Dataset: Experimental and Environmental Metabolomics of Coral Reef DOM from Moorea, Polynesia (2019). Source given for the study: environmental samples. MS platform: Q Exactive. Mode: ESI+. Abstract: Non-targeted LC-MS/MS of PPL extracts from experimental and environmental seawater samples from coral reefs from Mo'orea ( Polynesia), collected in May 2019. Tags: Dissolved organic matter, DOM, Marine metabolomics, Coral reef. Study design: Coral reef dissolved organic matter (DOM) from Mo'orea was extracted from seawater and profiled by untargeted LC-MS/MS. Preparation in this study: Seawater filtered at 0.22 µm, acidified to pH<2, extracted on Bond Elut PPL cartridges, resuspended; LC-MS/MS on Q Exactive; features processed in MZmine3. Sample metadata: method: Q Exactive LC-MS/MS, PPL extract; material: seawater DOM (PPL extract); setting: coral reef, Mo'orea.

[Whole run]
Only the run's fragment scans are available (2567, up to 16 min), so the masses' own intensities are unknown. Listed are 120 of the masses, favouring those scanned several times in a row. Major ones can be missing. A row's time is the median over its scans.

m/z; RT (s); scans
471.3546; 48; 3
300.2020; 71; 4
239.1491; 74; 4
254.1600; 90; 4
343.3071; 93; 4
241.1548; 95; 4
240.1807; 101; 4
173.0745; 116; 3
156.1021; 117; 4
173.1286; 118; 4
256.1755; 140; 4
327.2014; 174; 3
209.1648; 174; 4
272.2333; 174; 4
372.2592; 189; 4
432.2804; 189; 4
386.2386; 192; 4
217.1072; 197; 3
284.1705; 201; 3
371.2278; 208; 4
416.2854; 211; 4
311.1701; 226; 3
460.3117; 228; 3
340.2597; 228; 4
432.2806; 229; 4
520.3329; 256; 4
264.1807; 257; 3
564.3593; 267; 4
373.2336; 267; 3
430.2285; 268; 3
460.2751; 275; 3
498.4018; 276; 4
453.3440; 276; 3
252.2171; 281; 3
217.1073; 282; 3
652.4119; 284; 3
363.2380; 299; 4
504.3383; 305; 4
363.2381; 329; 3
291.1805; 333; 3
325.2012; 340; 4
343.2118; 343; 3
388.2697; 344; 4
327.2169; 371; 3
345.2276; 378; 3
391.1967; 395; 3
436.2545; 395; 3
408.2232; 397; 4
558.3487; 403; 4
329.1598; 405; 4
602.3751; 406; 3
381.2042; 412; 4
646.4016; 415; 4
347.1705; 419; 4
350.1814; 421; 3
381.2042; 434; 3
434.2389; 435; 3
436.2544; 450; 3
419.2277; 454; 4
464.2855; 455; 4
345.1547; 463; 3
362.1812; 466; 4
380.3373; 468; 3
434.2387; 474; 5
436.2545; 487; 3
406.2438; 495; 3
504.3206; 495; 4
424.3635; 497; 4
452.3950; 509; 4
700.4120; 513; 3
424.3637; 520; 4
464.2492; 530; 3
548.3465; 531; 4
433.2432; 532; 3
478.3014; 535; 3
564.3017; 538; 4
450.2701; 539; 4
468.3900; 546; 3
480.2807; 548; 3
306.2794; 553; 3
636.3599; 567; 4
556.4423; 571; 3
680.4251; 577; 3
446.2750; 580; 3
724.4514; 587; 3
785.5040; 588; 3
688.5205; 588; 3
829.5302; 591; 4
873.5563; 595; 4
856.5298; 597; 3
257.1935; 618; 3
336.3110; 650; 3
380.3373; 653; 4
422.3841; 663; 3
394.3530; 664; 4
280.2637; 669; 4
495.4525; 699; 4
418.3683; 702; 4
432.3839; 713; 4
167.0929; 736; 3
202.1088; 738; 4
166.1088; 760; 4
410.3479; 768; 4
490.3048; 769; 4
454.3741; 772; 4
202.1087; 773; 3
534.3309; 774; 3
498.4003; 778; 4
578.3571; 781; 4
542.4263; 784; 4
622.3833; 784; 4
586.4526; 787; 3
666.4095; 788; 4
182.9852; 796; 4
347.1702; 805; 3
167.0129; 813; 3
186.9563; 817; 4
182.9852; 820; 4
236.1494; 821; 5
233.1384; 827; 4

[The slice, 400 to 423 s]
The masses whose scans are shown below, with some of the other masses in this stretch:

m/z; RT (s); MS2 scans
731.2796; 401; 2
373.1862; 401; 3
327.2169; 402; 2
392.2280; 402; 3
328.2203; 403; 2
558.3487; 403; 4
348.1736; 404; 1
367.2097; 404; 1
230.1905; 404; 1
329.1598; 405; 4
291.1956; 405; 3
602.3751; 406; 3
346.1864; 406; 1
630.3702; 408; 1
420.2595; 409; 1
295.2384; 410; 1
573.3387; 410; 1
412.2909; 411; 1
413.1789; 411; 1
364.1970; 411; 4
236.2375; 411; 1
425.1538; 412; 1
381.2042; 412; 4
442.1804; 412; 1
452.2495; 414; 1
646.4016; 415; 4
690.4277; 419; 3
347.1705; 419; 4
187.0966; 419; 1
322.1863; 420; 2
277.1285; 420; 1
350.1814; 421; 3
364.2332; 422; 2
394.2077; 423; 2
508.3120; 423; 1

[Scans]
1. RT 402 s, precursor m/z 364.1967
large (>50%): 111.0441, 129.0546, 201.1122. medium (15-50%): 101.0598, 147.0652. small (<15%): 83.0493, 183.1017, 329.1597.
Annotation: [M+NH4]+ of C16H26O8; a weak lead is 6-[4-(5-carboxypentanoyloxy)butoxy]-6-oxohexanoic acid, O=C(O)CCCCC(=O)OCCCCOC(=O)CCCCC(=O)O or something close to it. Class: Carboxylic acids and derivatives.
Possible structures for C16H26O8 [M+NH4]+ (probability): 6-[4-(5-carboxypentanoyloxy)butoxy]-6-oxohexanoic acid, O=C(O)CCCCC(=O)OCCCCOC(=O)CCCCC(=O)O, p=0.41; 6-[3-(5-carboxypentanoyloxy)butoxy]-6-oxohexanoic acid, CC(CCOC(=O)CCCCC(=O)O)OC(=O)CCCCC(=O)O, p=0.15; none of these, p=0.44
Assigned peaks: 329.1597 C16H25O7+ (H2O + NH3 lost); 201.1122 C10H17O4+ (C6H13NO4 lost); 183.1017 C10H15O3+ (C6H15NO5 lost); 147.0652 C6H11O4+; 129.0546 C6H9O3+; 111.0441 C6H7O2+; 101.0598 C5H9O2+; 83.0493 C5H7O+

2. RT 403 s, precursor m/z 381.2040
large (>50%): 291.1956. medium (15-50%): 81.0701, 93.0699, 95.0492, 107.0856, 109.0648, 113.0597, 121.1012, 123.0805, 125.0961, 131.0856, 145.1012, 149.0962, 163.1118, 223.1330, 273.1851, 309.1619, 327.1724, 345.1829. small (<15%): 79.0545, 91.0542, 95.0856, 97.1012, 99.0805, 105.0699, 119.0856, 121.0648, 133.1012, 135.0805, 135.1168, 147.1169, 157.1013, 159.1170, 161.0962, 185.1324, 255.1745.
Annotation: Composition C22H30NaO4+; not identified further. Another ion of the same compound would help confirm this.
Assigned peaks: 291.1956 C18H27O3+ (C4H3NaO lost); 273.1851 C18H25O2+ (C4H5NaO2 lost); 255.1745 C18H23O+ (C4H7NaO3 lost); 223.1330 C13H19O3+ (C9H11NaO lost); 185.1324 C14H17+ (C8H13NaO4 lost); 163.1118 C11H15O+; 161.0962 C11H13O+; 159.1170 C12H15+; 157.1013 C12H13+; 149.0962 C10H13O+; 147.1169 C11H15+; 145.1012 C11H13+; 135.1168 C10H15+; 135.0805 C9H11O+; 131.0856 C10H11+; 125.0961 C8H13O+; 123.0805 C8H11O+; 121.1012 C9H13+; 121.0648 C8H9O+; 119.0856 C9H11+; 113.0597 C6H9O2+; 109.0648 C7H9O+; 107.0856 C8H11+; 105.0699 C8H9+; 99.0805 C6H11O+; 97.1012 C7H13+; 95.0856 C7H11+; 95.0492 C6H7O+; 93.0699 C7H9+; 91.0542 C7H7+; 81.0701 C6H9+; 79.0545 C6H7+

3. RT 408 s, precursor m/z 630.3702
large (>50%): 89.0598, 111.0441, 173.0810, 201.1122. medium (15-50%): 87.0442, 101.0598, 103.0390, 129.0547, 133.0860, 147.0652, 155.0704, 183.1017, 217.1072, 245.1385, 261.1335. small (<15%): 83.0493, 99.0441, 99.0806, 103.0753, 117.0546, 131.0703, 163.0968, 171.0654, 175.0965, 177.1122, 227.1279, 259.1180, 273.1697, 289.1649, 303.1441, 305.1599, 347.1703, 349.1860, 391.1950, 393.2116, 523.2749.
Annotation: Ion formula probably C28H56NO14+.
Assigned peaks: 393.2116 C18H33O9+; 305.1599 C14H25O7+; 303.1441 C14H23O7+; 289.1649 C14H25O6+; 273.1697 C14H25O5+; 261.1335 C12H21O6+; 245.1385 C12H21O5+; 227.1279 C12H19O4+; 217.1072 C10H17O5+; 201.1122 C10H17O4+; 183.1017 C10H15O3+; 177.1122 C8H17O4+; 175.0965 C8H15O4+; 173.0810 C8H13O4+; 171.0654 C8H11O4+; 155.0704 C8H11O3+; 147.0652 C6H11O4+; 131.0703 C6H11O3+; 129.0547 C6H9O3+; 117.0546 C5H9O3+; 111.0441 C6H7O2+; 103.0390 C4H7O3+; 101.0598 C5H9O2+; 99.0441 C5H7O2+; 89.0598 C4H9O2+; 87.0442 C4H7O2+; 83.0493 C5H7O+

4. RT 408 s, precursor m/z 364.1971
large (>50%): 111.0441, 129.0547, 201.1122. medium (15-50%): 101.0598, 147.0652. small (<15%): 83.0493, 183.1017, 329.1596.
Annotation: [M+NH4]+ of C16H26O8; a weak lead is 6-[4-(5-carboxypentanoyloxy)butoxy]-6-oxohexanoic acid, O=C(O)CCCCC(=O)OCCCCOC(=O)CCCCC(=O)O or something close to it.
Possible structures for C16H26O8 [M+NH4]+ (probability): 6-[4-(5-carboxypentanoyloxy)butoxy]-6-oxohexanoic acid, O=C(O)CCCCC(=O)OCCCCOC(=O)CCCCC(=O)O, p=0.41; 6-[3-(5-carboxypentanoyloxy)butoxy]-6-oxohexanoic acid, CC(CCOC(=O)CCCCC(=O)O)OC(=O)CCCCC(=O)O, p=0.15; none of these, p=0.44
Assigned peaks: 329.1596 C16H25O7+ (H2O + NH3 lost); 201.1122 C10H17O4+ (C6H13NO4 lost); 183.1017 C10H15O3+ (C6H15NO5 lost); 147.0652 C6H11O4+; 129.0547 C6H9O3+; 111.0441 C6H7O2+; 101.0598 C5H9O2+; 83.0493 C5H7O+

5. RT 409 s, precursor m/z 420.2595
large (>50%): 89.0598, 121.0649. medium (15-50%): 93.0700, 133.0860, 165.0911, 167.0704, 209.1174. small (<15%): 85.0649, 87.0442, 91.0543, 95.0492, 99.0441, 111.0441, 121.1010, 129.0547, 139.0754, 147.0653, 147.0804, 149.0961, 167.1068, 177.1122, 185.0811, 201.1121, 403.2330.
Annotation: [M+NH4]+ of C20H34O8, probably OCCOCCOCCOCCOCCOCCOCCOc1ccccc1. Class: Phenol ethers.
Possible structures for C20H34O8 [M+NH4]+ (probability): OCCOCCOCCOCCOCCOCCOCCOc1ccccc1, p=0.76; none of these, p=0.24
Assigned peaks: 403.2330 C20H35O8+ (NH3 lost); 209.1174 C12H17O3+ (piece *CCOCCOCCOc1ccccc1); 201.1121 C10H17O4+; 185.0811 C9H13O4+; 177.1122 C8H17O4+ (piece *CCOCCOCCOCCO); 167.1068 C10H15O2+ (piece *CCOCCOc1ccccc1); 167.0704 C9H11O3+; 165.0911 C10H13O2+ (piece *CCOCCOc1ccccc1); 149.0961 C10H13O+; 147.0804 C10H11O+; 147.0653 C6H11O4+; 139.0754 C8H11O2+ (piece *OCCOc1ccccc1); 129.0547 C6H9O3+; 121.0649 C8H9O+ (piece *CCOc1ccccc1); 111.0441 C6H7O2+; 95.0492 C6H7O+ (piece *Oc1ccccc1); 93.0700 C7H9+; 91.0543 C7H7+; 89.0598 C4H9O2+ (piece *CCOCCO); 87.0442 C4H7O2+; 85.0649 C5H9O+

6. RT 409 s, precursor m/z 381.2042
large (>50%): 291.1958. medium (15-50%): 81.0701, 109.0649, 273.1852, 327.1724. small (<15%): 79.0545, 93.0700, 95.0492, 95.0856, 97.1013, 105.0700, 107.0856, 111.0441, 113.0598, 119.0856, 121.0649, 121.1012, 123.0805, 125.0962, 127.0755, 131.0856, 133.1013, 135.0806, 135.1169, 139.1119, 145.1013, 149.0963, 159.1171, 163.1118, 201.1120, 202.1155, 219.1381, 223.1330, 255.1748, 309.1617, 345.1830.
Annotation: Neutral losses: 3 H2O to 327.1724. Fragments with one fitting formula: 163.1118 C11H15O+, 159.1171 C12H15+, 149.0963 C10H13O+, 145.1013 C11H13+, 139.1119 C9H15O+, 131.0856 C10H11+, 127.0755 C7H11O2+, 125.0962 C8H13O+, 123.0805 C8H11O+, 121.1012 C9H13+, 121.0649 C8H9O+, 119.0856 C9H11+, 111.0441 C6H7O2+, 109.0649 C7H9O+, 107.0856 C8H11+, 105.0700 C8H9+, 95.0856 C7H11+, 95.0492 C6H7O+, 93.0700 C7H9+, 81.0701 C6H9+, 79.0545 C6H7+. Candidate ion formulas, none certain: C22H30NaO4+ 0.09. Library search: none.

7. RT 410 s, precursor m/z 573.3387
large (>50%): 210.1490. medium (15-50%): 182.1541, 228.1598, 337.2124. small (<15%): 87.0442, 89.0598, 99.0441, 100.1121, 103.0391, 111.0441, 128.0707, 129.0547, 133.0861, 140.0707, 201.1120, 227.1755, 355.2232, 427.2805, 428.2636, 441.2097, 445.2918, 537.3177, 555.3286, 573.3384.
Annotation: Neutral losses: H2O to 555.3286. Candidate ion formulas, none certain: C28H49N2O10+ 0.81. Top candidate: [M+H]+ of C28H48N2O10. Under C28H49N2O10+: fragment formulas: 555.3286 C28H47N2O9+, 537.3177 C28H45N2O8+, 428.2636 C22H38NO7+, 427.2805 C22H39N2O6+, 355.2232 C18H31N2O5+, 337.2124 C18H29N2O4+, 228.1598 C12H22NO3+, 227.1755 C12H23N2O2+, 210.1490 C12H20NO2+, 182.1541 C11H20NO+, 140.0707 C7H10NO2+, 128.0707 C6H10NO2+, 111.0441 C6H7O2+, 103.0391 C4H7O3+, 100.1121 C6H14N+, 99.0441 C5H7O2+, 89.0598 C4H9O2+, 87.0442 C4H7O2+. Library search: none.

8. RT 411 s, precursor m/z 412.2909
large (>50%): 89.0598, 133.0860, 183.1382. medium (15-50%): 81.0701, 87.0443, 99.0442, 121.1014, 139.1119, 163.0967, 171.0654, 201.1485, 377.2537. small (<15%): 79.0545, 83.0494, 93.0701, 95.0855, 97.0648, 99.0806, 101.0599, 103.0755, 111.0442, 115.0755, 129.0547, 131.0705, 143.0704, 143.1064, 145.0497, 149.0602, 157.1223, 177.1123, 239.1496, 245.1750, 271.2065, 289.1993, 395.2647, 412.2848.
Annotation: Likely formula C19H38O8 ([M+NH4]+, ion C19H42NO8+).
Assigned peaks: 395.2647 C19H39O8+ (NH3 lost); 377.2537 C19H37O7+ (H2O + NH3 lost); 239.1496 C10H23O6+ (C9H19NO2 lost); 201.1485 C11H21O3+; 183.1382 C11H19O2+; 177.1123 C8H17O4+; 171.0654 C8H11O4+; 163.0967 C7H15O4+; 157.1223 C9H17O2+; 145.0497 C6H9O4+; 143.1064 C8H15O2+; 143.0704 C7H11O3+; 139.1119 C9H15O+; 129.0547 C6H9O3+; 121.1014 C9H13+; 115.0755 C6H11O2+; 111.0442 C6H7O2+; 103.0755 C5H11O2+; 101.0599 C5H9O2+; 99.0806 C6H11O+; 99.0442 C5H7O2+; 97.0648 C6H9O+; 95.0855 C7H11+; 93.0701 C7H9+; 89.0598 C4H9O2+; 87.0443 C4H7O2+; 81.0701 C6H9+; 79.0545 C6H7+

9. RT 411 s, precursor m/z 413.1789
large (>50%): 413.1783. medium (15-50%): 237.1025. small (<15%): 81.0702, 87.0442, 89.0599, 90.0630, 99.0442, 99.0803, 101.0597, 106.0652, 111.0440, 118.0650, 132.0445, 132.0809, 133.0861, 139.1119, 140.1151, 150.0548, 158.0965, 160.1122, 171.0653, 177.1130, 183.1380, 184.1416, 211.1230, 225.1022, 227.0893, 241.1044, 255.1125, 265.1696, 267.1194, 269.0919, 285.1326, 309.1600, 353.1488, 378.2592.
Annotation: Composition C18H30NaO9+; not identified further. Another ion of the same compound would help confirm this.

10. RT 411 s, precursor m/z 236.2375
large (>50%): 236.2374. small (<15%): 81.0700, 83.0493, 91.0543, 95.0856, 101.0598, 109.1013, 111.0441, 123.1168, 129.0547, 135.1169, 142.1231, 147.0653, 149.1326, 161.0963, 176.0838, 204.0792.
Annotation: Ion formula probably C16H30N+. This spectrum alone may not be enough to confirm it.

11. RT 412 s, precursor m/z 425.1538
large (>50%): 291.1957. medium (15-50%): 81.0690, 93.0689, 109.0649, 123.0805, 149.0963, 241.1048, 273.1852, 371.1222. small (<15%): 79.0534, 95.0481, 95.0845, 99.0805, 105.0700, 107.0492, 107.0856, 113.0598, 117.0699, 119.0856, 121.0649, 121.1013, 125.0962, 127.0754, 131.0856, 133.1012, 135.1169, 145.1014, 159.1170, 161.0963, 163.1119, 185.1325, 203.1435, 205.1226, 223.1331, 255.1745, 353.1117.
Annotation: Neutral losses: 3 H2O to 371.1222. Fragments with one fitting formula: 163.1119 C11H15O+, 159.1170 C12H15+, 149.0963 C10H13O+, 145.1014 C11H13+, 135.1169 C10H15+, 131.0856 C10H11+, 127.0754 C7H11O2+, 125.0962 C8H13O+, 123.0805 C8H11O+, 121.1013 C9H13+, 121.0649 C8H9O+, 119.0856 C9H11+, 117.0699 C9H9+, 113.0598 C6H9O2+, 109.0649 C7H9O+, 107.0856 C8H11+, 107.0492 C7H7O+, 105.0700 C8H9+, 99.0805 C6H11O+. No confident formula. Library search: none.

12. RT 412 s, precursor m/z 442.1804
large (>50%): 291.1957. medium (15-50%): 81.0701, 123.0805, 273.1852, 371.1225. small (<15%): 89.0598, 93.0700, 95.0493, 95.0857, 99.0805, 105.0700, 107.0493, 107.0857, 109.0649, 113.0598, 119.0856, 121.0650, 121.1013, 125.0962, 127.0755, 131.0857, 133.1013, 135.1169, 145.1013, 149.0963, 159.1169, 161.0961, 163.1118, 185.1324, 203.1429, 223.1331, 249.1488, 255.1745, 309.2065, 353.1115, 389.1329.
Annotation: Fragments with one fitting formula: 163.1118 C11H15O+, 159.1169 C12H15+, 149.0963 C10H13O+, 145.1013 C11H13+, 131.0857 C10H11+, 127.0755 C7H11O2+, 123.0805 C8H11O+, 121.1013 C9H13+, 121.0650 C8H9O+, 113.0598 C6H9O2+, 109.0649 C7H9O+, 107.0857 C8H11+, 93.0700 C7H9+, 81.0701 C6H9+. Candidate ion formulas, none certain: C23H28N3O4S+ 0.21. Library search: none.

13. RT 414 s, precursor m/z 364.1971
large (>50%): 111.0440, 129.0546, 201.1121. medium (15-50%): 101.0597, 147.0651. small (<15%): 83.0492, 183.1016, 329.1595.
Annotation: [M+NH4]+ of C16H26O8; a weak lead is 6-[4-(5-carboxypentanoyloxy)butoxy]-6-oxohexanoic acid, O=C(O)CCCCC(=O)OCCCCOC(=O)CCCCC(=O)O or something close to it. Class: Carboxylic acids and derivatives.
Possible structures for C16H26O8 [M+NH4]+ (probability): 6-[4-(5-carboxypentanoyloxy)butoxy]-6-oxohexanoic acid, O=C(O)CCCCC(=O)OCCCCOC(=O)CCCCC(=O)O, p=0.41; 6-[3-(5-carboxypentanoyloxy)butoxy]-6-oxohexanoic acid, CC(CCOC(=O)CCCCC(=O)O)OC(=O)CCCCC(=O)O, p=0.15; none of these, p=0.44
Assigned peaks: 329.1595 C16H25O7+ (H2O + NH3 lost); 201.1121 C10H17O4+ (C6H13NO4 lost); 183.1016 C10H15O3+ (C6H15NO5 lost); 147.0651 C6H11O4+; 129.0546 C6H9O3+; 111.0440 C6H7O2+; 101.0597 C5H9O2+; 83.0492 C5H7O+

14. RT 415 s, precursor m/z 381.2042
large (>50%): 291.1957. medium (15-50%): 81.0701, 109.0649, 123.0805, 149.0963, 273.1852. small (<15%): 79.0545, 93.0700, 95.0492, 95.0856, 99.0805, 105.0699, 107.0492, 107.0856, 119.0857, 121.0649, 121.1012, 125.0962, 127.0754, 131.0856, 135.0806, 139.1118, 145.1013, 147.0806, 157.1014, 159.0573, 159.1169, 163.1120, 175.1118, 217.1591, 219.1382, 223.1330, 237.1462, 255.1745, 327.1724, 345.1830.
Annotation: Ion formula probably C22H30NaO4+. Another ion of the same compound would help confirm this.
Assigned peaks: 291.1957 C18H27O3+ (C4H3NaO lost); 273.1852 C18H25O2+ (C4H5NaO2 lost); 255.1745 C18H23O+ (C4H7NaO3 lost); 237.1462 C12H22NaO3+ (C10H8O lost); 223.1330 C13H19O3+ (C9H11NaO lost); 219.1382 C14H19O2+ (C8H11NaO2 lost); 217.1591 C15H21O+ (C7H9NaO3 lost); 175.1118 C12H15O+; 163.1120 C11H15O+; 159.1169 C12H15+; 157.1014 C12H13+; 149.0963 C10H13O+; 147.0806 C10H11O+; 145.1013 C11H13+; 139.1118 C9H15O+; 135.0806 C9H11O+; 131.0856 C10H11+; 127.0754 C7H11O2+; 125.0962 C8H13O+; 123.0805 C8H11O+; 121.1012 C9H13+; 121.0649 C8H9O+; 119.0857 C9H11+; 109.0649 C7H9O+; 107.0856 C8H11+; 107.0492 C7H7O+; 105.0699 C8H9+; 99.0805 C6H11O+; 95.0856 C7H11+; 95.0492 C6H7O+; 93.0700 C7H9+; 81.0701 C6H9+; 79.0545 C6H7+

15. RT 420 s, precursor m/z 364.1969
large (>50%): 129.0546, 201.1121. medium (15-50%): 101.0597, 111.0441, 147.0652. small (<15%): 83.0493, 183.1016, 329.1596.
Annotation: [M+NH4]+ of C16H26O8; a weak lead is 6-[4-(5-carboxypentanoyloxy)butoxy]-6-oxohexanoic acid, O=C(O)CCCCC(=O)OCCCCOC(=O)CCCCC(=O)O or something close to it. Class: Carboxylic acids and derivatives.
Possible structures for C16H26O8 [M+NH4]+ (probability): 6-[4-(5-carboxypentanoyloxy)butoxy]-6-oxohexanoic acid, O=C(O)CCCCC(=O)OCCCCOC(=O)CCCCC(=O)O, p=0.41; 6-[3-(5-carboxypentanoyloxy)butoxy]-6-oxohexanoic acid, CC(CCOC(=O)CCCCC(=O)O)OC(=O)CCCCC(=O)O, p=0.15; none of these, p=0.44
Assigned peaks: 329.1596 C16H25O7+ (H2O + NH3 lost); 201.1121 C10H17O4+ (C6H13NO4 lost); 183.1016 C10H15O3+ (C6H15NO5 lost); 147.0652 C6H11O4+; 129.0546 C6H9O3+; 111.0441 C6H7O2+; 101.0597 C5H9O2+; 83.0493 C5H7O+

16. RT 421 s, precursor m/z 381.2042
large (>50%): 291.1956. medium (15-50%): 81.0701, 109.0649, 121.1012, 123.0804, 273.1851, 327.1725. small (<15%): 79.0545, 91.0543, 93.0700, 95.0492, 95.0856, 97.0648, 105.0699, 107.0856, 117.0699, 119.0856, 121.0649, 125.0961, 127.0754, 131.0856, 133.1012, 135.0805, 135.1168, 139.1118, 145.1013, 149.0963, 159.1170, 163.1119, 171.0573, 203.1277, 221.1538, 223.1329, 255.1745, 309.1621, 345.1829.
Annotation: Ion formula probably C22H30NaO4+. Another ion of the same compound would help confirm this.
Assigned peaks: 291.1956 C18H27O3+ (C4H3NaO lost); 273.1851 C18H25O2+ (C4H5NaO2 lost); 255.1745 C18H23O+ (C4H7NaO3 lost); 223.1329 C13H19O3+ (C9H11NaO lost); 221.1538 C14H21O2+ (C8H9NaO2 lost); 203.1277 C10H19O4+ (C12H11Na lost); 163.1119 C11H15O+; 159.1170 C12H15+; 149.0963 C10H13O+; 145.1013 C11H13+; 139.1118 C9H15O+; 135.1168 C10H15+; 135.0805 C9H11O+; 131.0856 C10H11+; 127.0754 C7H11O2+; 125.0961 C8H13O+; 123.0804 C8H11O+; 121.1012 C9H13+; 121.0649 C8H9O+; 119.0856 C9H11+; 117.0699 C9H9+; 109.0649 C7H9O+; 107.0856 C8H11+; 105.0699 C8H9+; 97.0648 C6H9O+; 95.0856 C7H11+; 95.0492 C6H7O+; 93.0700 C7H9+; 91.0543 C7H7+; 81.0701 C6H9+; 79.0545 C6H7+

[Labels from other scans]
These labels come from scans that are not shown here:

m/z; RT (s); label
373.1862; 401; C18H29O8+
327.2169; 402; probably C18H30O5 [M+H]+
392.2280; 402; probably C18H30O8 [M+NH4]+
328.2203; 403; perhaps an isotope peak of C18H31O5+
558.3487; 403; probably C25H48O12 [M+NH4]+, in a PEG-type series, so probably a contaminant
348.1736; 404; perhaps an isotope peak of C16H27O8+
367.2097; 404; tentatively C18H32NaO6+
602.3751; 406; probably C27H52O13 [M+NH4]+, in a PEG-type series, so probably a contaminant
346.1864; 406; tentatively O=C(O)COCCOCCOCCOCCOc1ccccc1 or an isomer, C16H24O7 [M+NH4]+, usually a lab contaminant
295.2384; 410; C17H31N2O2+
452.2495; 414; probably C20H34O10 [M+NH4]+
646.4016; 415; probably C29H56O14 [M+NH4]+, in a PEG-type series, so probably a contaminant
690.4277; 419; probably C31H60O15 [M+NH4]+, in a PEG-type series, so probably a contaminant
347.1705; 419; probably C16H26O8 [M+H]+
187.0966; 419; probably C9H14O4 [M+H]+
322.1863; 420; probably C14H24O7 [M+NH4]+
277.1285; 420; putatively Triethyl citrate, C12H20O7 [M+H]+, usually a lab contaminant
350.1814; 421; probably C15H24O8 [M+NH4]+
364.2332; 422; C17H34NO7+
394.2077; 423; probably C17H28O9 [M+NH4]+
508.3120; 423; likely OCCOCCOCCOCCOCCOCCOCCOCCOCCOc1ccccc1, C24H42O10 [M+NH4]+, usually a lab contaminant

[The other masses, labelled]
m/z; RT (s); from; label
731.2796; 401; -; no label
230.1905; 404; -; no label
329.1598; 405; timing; probably [M+H]+ of the molecule that gives 346.1864 (tentatively O=C(O)COCCOCCOCCOCCOc1ccccc1 or an isomer), usually a lab contaminant
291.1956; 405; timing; probably [M+H-2H2O]+ of the molecule that gives 327.2169 (C18H30O5)
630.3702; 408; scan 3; tentatively C28H56NO14+
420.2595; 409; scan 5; likely OCCOCCOCCOCCOCCOCCOCCOc1ccccc1, C20H34O8 [M+NH4]+, usually a lab contaminant
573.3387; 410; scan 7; no label
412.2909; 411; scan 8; probably C19H38O8 [M+NH4]+
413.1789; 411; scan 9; probably C18H30NaO9+
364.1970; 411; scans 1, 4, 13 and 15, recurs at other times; tentatively 6-[4-(5-carboxypentanoyloxy)butoxy]-6-oxohexanoic acid or an isomer, C16H26O8 [M+NH4]+, usually a lab contaminant (perhaps background, or a peak's tail)
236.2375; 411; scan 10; tentatively C16H30N+
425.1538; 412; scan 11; no label
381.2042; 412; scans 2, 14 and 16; probably C22H30NaO4+
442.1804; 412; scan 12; no label

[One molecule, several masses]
- At 402 s, 2 masses probably come from one molecule, C18H30O5: 327.2169 [M+H]+ and 291.1956 [M+H-2H2O]+.
- At 406 s, 2 masses probably come from one molecule, tentatively O=C(O)COCCOCCOCCOCCOc1ccccc1 or an isomer (C16H24O7), usually a lab contaminant: 346.1864 [M+NH4]+ and 329.1598 [M+H]+.